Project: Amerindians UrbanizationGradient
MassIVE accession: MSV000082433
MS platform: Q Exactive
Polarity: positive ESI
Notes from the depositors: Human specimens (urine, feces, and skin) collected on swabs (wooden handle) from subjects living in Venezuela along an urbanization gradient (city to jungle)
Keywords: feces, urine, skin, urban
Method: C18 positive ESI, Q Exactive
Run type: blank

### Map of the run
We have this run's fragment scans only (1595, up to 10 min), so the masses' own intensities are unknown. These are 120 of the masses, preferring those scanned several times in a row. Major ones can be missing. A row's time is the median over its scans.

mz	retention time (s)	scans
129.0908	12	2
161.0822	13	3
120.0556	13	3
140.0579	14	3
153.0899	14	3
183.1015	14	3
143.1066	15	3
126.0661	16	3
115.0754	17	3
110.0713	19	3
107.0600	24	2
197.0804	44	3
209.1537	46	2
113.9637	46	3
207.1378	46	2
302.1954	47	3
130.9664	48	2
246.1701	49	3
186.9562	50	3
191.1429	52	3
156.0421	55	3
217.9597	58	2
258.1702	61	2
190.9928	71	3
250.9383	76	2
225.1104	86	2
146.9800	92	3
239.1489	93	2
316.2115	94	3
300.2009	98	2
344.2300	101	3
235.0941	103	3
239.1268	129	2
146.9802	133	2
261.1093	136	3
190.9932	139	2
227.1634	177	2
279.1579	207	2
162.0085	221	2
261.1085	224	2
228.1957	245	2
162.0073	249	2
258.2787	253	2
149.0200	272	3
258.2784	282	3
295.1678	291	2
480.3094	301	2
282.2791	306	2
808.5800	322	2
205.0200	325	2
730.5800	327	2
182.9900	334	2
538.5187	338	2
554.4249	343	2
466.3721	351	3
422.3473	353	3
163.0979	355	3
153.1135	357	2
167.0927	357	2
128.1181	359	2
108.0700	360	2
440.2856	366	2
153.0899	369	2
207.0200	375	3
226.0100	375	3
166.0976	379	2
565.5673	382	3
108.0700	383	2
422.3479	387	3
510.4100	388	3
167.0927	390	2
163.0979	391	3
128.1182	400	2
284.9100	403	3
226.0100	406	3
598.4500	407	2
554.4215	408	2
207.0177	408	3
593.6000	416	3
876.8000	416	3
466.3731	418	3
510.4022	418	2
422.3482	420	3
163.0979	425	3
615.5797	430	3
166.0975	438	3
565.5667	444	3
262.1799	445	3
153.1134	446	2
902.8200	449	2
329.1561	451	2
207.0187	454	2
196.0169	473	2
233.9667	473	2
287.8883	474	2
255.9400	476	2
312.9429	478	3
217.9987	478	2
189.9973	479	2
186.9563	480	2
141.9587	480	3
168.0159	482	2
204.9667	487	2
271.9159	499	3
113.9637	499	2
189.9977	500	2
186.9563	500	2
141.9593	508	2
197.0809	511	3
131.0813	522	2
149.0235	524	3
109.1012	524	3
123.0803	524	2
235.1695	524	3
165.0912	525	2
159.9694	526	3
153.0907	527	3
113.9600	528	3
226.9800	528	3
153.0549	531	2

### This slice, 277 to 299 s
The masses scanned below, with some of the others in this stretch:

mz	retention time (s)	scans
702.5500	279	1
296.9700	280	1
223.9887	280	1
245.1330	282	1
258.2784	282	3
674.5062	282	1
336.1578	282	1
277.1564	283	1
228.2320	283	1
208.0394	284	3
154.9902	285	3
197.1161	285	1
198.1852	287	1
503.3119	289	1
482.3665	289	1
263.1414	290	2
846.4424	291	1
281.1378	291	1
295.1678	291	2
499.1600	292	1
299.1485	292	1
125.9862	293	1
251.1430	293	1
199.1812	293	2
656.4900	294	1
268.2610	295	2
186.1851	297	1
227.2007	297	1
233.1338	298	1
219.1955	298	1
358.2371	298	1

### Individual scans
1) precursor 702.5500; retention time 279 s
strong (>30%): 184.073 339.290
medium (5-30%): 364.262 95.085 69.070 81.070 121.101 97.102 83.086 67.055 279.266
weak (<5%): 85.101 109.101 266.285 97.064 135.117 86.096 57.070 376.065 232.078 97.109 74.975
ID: Fragments with one fitting formula: 121.101 C9H13+, 97.102 C7H13+, 95.085 C7H11+, 83.086 C6H11+, 81.070 C6H9+, 69.070 C5H9+, 67.055 C5H7+.

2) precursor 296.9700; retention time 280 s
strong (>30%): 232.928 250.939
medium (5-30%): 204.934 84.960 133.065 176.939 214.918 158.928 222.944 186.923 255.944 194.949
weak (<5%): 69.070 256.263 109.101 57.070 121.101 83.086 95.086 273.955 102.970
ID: Likely inorganic or metal-containing ion. Estimated probability 0.80.

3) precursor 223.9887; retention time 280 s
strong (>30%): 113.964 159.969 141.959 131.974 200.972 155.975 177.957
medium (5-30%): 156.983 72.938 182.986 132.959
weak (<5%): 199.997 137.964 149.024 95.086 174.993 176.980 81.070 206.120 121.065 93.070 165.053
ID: Likely inorganic or metal-containing ion. Estimated probability 0.80.

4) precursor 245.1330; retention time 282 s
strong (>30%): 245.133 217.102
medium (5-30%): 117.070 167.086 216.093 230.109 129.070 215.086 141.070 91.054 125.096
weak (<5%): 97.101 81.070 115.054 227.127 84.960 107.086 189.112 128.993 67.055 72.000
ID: Composition C19H17+; not identified further. Estimated probability 1.00.
Annotated peaks:
- 245.133 C19H17+ precursor
- 230.109 C18H14+•
- 217.102 C17H13+
- 216.093 C17H12+•
- 215.086 C17H11+
- 167.086 C13H11+
- 141.070 C11H9+
- 129.070 C10H9+
- 117.070 C9H9+
- 115.054 C9H7+
- 107.086 C8H11+
- 91.054 C7H7+
- 81.070 C6H9+
- 67.055 C5H7+

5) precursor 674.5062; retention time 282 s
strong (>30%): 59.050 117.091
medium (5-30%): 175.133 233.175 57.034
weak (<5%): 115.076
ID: PPG (11), CC(O)COC(C)COC(C)COC(C)COC(C)COC(C)COC(C)COC(C)COC(C)COC(C)COC(C)CO; C33H68O12, [M+NH4]+. No standard was run. Estimated probability 0.94. Likely class: Organooxygen compounds.
Chance of each structure for C33H68O12 [M+NH4]+:
- 0.94 PPG (11), CC(O)COC(C)COC(C)COC(C)COC(C)COC(C)COC(C)COC(C)COC(C)COC(C)COC(C)CO
- 0.06 none of these
Annotated peaks:
- 233.175 C12H25O4+
- 175.133 C9H19O3+
- 117.091 C6H13O2+
- 59.050 C3H7O+
- 57.034 C3H5O+

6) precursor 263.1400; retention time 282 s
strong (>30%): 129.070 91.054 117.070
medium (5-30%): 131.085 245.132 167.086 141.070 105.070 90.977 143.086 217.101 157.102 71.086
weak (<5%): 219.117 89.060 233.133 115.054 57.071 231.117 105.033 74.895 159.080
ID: Fragments with one fitting formula: 157.102 C12H13+, 143.086 C11H11+, 141.070 C11H9+, 131.085 C10H11+, 129.070 C10H9+, 117.070 C9H9+, 105.070 C8H9+, 91.054 C7H7+, 71.086 C5H11+. Often a marker: 91.054 (benzyl or tropylium); isomers are possible.

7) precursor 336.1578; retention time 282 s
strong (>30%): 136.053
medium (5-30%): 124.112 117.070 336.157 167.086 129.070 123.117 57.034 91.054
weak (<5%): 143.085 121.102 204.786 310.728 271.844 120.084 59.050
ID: Fragments with one fitting formula: 129.070 C10H9+, 124.112 C8H14N+, 123.117 C9H15+, 117.070 C9H9+, 91.054 C7H7+, 57.034 C3H5O+. Tentative formulas, best first: C14H27NO6P+ 0.42; C21H22NO3+ 0.18; C13H26N3O5S+ 0.12.

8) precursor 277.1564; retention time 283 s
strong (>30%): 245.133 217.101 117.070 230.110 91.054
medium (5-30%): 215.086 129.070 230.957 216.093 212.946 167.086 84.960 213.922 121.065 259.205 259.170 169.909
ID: Tentative composition C15H26KO2+. Another ion of the same compound would help confirm this.

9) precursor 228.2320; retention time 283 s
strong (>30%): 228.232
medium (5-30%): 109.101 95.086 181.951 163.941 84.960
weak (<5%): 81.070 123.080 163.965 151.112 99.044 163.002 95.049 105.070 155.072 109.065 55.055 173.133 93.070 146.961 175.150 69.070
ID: Tentative composition C14H30NO+.

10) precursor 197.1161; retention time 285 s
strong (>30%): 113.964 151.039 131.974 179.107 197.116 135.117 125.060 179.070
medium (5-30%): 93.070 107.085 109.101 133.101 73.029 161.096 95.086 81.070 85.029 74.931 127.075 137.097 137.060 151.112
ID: Mass differences fit 2 H2O to 161.096, CH2O2 + H2O to 133.101. Fragments with one fitting formula: 151.112 C10H15O+, 137.097 C9H13O+, 135.117 C10H15+, 133.101 C10H13+, 125.060 C7H9O2+, 109.101 C8H13+, 107.085 C8H11+, 95.086 C7H11+, 93.070 C7H9+, 85.029 C4H5O2+, 81.070 C6H9+, 73.029 C3H5O2+.

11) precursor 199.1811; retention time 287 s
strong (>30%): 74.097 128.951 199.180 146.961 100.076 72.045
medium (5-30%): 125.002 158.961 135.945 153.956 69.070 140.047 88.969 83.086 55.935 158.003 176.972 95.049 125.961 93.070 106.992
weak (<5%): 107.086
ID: Tentative composition C11H23N2O+. This spectrum alone may not be enough to confirm it.

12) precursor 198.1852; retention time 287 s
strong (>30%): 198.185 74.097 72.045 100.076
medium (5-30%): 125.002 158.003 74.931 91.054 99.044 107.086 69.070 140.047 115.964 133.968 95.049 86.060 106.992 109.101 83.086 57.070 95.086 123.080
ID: C12H24NO+; most likely C12H23NO as [M+H]+. No structure assigned. Estimated probability 0.77.
Annotated peaks:
- 198.185 C12H24NO+ precursor
- 109.101 C8H13+
- 107.086 C8H11+
- 100.076 C5H10NO+
- 95.086 C7H11+
- 95.049 C6H7O+
- 91.054 C7H7+
- 86.060 C4H8NO+
- 83.086 C6H11+
- 74.097 C4H12N+
- 72.045 C3H6NO+
- 69.070 C5H9+
- 57.070 C4H9+

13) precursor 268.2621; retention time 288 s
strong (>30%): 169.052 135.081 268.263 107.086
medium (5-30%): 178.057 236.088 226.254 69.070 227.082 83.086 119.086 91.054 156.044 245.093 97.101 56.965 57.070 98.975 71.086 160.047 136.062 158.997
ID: Tentative composition C17H34NO+. This scan alone may not settle the call.

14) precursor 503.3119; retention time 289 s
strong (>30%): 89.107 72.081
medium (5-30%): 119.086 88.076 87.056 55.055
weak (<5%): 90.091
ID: Tentative composition C24H49NaO7P+. Another ion of the same compound would help confirm this. Some main peaks are unassigned, so the spectrum may be mixed.

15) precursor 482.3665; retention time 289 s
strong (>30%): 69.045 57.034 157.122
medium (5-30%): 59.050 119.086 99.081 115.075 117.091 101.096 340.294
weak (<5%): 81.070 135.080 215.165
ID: Tentative composition C24H52NO8+. Estimated probability 0.69.
Chance of each structure for C24H48O8 [M+NH4]+:
- 0.15 C=CCOCC(C)OCC(C)OCC(C)OCC(C)OCC(C)OCC(C)OCC(C)O (in silico)
- 0.85 none of these
Annotated peaks:
- 157.122 C9H17O2+
- 135.080 C9H11O+
- 119.086 C9H11+
- 117.091 C6H13O2+
- 115.075 C6H11O2+
- 101.096 C6H13O+
- 99.081 C6H11O+
- 81.070 C6H9+
- 59.050 C3H7O+
- 57.034 C3H5O+

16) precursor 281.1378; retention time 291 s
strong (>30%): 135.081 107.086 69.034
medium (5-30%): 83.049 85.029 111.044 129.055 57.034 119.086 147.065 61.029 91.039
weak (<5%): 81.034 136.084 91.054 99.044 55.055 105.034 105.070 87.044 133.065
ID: Composition C15H21O5+; not identified further. Estimated probability 1.00.
Chance of each structure for C15H22O6 [M+H-H2O]+:
- 0.27 Cc1ccc(C2OC(CO)C(O)C(C(O)CO)O2)cc1C
- 0.09 Cc1ccc(C2OCC(O)C(C(O)C(O)CO)O2)cc1C
- 0.07 Cc1ccc(C2OCC(O)C(C(O)C(O)CO)O2)c(C)c1
- 0.57 none of these
Annotated peaks:
- 147.065 C6H11O4+
- 135.081 C9H11O+
- 129.055 C6H9O3+
- 119.086 C9H11+
- 111.044 C6H7O2+
- 107.086 C8H11+
- 91.054 C7H7+
- 91.039 C3H7O3+
- 85.029 C4H5O2+
- 83.049 C5H7O+
- 81.034 C5H5O+
- 69.034 C4H5O+
- 61.029 C2H5O2+
- 57.034 C3H5O+

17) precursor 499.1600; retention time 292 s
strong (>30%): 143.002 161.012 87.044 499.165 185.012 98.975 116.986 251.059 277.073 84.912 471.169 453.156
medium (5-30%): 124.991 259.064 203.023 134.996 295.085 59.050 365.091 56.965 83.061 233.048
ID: Mass differences fit CH2O2 to 453.156. Fragments with one fitting formula: 87.044 C4H7O2+, 83.061 C4H7N2+, 59.050 C3H7O+.

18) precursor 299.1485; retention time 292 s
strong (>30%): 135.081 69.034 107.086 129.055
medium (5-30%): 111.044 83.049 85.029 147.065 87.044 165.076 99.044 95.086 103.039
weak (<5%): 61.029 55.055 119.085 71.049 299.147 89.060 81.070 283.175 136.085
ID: C15H23O6+; most likely C15H22O6 as [M+H]+. No structure assigned. Estimated probability 0.98.
Chance of each structure for C15H22O6 [M+H]+:
- 0.14 Cc1ccc(C2OCC(O)C(C(O)C(O)CO)O2)cc1C
- 0.11 Cc1ccc(C2OC(CO)C(O)C(C(O)CO)O2)cc1C
- 0.05 Cc1ccc(C2OCC(O)C(C(O)C(O)CO)O2)c(C)c1
- 0.70 none of these
Annotated peaks:
- 299.147 C15H23O6+ precursor
- 165.076 C6H13O5+
- 147.065 C6H11O4+
- 135.081 C9H11O+
- 129.055 C6H9O3+
- 119.085 C9H11+
- 111.044 C6H7O2+
- 107.086 C8H11+
- 103.039 C4H7O3+
- 99.044 C5H7O2+
- 95.086 C7H11+
- 87.044 C4H7O2+
- 85.029 C4H5O2+
- 83.049 C5H7O+
- 71.049 C4H7O+
- 69.034 C4H5O+
- 61.029 C2H5O2+
- 55.055 C4H7+

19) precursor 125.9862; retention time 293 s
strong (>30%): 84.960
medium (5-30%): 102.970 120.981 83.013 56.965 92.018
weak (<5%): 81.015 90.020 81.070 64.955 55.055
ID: Likely calcium adduct ion: CaC3H4NO2+. Estimated probability 0.65.

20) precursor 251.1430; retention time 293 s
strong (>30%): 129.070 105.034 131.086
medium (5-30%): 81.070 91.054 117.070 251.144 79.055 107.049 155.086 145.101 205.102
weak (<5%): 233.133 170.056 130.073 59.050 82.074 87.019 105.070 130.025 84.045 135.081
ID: Composition C18H19O+; not identified further. Estimated probability 0.99.
Annotated peaks:
- 251.144 C18H19O+ precursor
- 233.133 C18H17+
- 205.102 C16H13+
- 155.086 C12H11+
- 145.101 C11H13+
- 131.086 C10H11+
- 129.070 C10H9+
- 117.070 C9H9+
- 107.049 C7H7O+
- 105.034 C7H5O+
- 91.054 C7H7+
- 81.070 C6H9+
- 79.055 C6H7+
- 59.050 C3H7O+

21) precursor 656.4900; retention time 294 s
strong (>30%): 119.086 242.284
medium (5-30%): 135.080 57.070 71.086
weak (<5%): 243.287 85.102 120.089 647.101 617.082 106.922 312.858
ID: Tentative formulas, best first: C40H66NO6+ 0.66. Under C40H66NO6+: assigned product ions: 242.284 C16H36N+, 135.080 C9H11O+, 119.086 C9H11+, 71.086 C5H11+, 57.070 C4H9+.

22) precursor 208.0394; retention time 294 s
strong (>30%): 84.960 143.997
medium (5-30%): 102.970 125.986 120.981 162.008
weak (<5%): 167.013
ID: Likely calcium adduct ion: CaC7H10N3O2+. Estimated probability 0.80.

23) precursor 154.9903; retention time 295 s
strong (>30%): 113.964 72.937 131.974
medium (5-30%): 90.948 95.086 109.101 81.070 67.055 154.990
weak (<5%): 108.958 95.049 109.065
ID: Likely inorganic or metal-containing ion. Estimated probability 0.80.

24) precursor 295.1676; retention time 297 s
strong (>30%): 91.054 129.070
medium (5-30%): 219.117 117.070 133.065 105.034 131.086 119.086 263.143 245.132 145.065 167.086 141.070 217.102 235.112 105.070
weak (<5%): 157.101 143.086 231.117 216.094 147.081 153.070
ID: Tentative composition C20H23O2+. Estimated probability 0.74.
Chance of each structure for C20H22O2 [M+H]+:
- 0.10 uab-30, CC(=CC=CC(C)=CC(=O)O)C=C1CCCc2ccccc21
- 0.90 none of these
Annotated peaks:
- 263.143 C19H19O+
- 245.132 C19H17+
- 235.112 C17H15O+
- 219.117 C17H15+
- 217.102 C17H13+
- 167.086 C13H11+
- 157.101 C12H13+
- 145.065 C10H9O+
- 143.086 C11H11+
- 141.070 C11H9+
- 133.065 C9H9O+
- 131.086 C10H11+
- 129.070 C10H9+
- 119.086 C9H11+
- 117.070 C9H9+
- 105.070 C8H9+
- 105.034 C7H5O+
- 91.054 C7H7+

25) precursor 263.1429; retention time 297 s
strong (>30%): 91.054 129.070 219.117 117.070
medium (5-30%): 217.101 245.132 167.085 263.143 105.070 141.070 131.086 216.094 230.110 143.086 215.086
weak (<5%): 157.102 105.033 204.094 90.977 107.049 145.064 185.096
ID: Composition C19H19O+; not identified further. Estimated probability 1.00.
Annotated peaks:
- 263.143 C19H19O+ precursor
- 245.132 C19H17+
- 230.110 C18H14+•
- 219.117 C17H15+
- 217.101 C17H13+
- 216.094 C17H12+•
- 215.086 C17H11+
- 167.085 C13H11+
- 157.102 C12H13+
- 143.086 C11H11+
- 141.070 C11H9+
- 131.086 C10H11+
- 129.070 C10H9+
- 117.070 C9H9+
- 105.070 C8H9+
- 105.033 C7H5O+
- 91.054 C7H7+

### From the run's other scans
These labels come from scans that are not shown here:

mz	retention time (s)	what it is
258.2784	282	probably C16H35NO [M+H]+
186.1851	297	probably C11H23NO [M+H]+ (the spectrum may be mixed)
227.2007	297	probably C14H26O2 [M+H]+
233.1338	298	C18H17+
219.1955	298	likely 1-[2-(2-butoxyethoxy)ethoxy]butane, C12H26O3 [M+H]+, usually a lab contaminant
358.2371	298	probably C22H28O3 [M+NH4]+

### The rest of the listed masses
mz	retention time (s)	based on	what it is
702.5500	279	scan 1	unlabelled
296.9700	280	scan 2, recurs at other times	probably an inorganic or metal-containing ion (perhaps background, or a peak's tail)
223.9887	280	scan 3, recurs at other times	probably an inorganic or metal-containing ion (perhaps background, or a peak's tail)
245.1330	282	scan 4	C19H17+
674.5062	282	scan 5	PPG (11), C33H68O12 [M+NH4]+, usually a lab contaminant
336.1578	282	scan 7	unlabelled
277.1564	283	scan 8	tentatively C15H26KO2+
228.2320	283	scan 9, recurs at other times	tentatively C14H30NO+ (perhaps background, or a peak's tail)
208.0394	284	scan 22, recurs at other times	probably a calcium adduct ion (perhaps background, or a peak's tail)
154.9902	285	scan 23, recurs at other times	probably an inorganic or metal-containing ion (perhaps background, or a peak's tail)
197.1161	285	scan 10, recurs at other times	unlabelled (perhaps background, or a peak's tail)
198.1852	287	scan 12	probably C12H23NO [M+H]+
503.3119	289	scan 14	tentatively C24H49NaO7P+ (the spectrum may be mixed)
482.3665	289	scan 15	tentatively C24H52NO8+
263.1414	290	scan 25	C19H19O+
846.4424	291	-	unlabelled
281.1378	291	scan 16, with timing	probably [M+H-H2O]+ of the molecule that gives 299.1485 (C15H22O6)
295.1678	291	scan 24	tentatively C20H23O2+
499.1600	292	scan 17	unlabelled
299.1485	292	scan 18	probably C15H22O6 [M+H]+
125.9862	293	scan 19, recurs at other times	probably a calcium adduct ion (perhaps background, or a peak's tail)
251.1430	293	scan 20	C18H19O+
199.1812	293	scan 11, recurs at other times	tentatively C11H23N2O+ (perhaps background, or a peak's tail)
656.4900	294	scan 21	unlabelled
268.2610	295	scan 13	tentatively C17H34NO+

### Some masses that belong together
- At 292 s, 2 masses probably come from one molecule, C15H22O6: 299.1485 [M+H]+ and 281.1378 [M+H-H2O]+.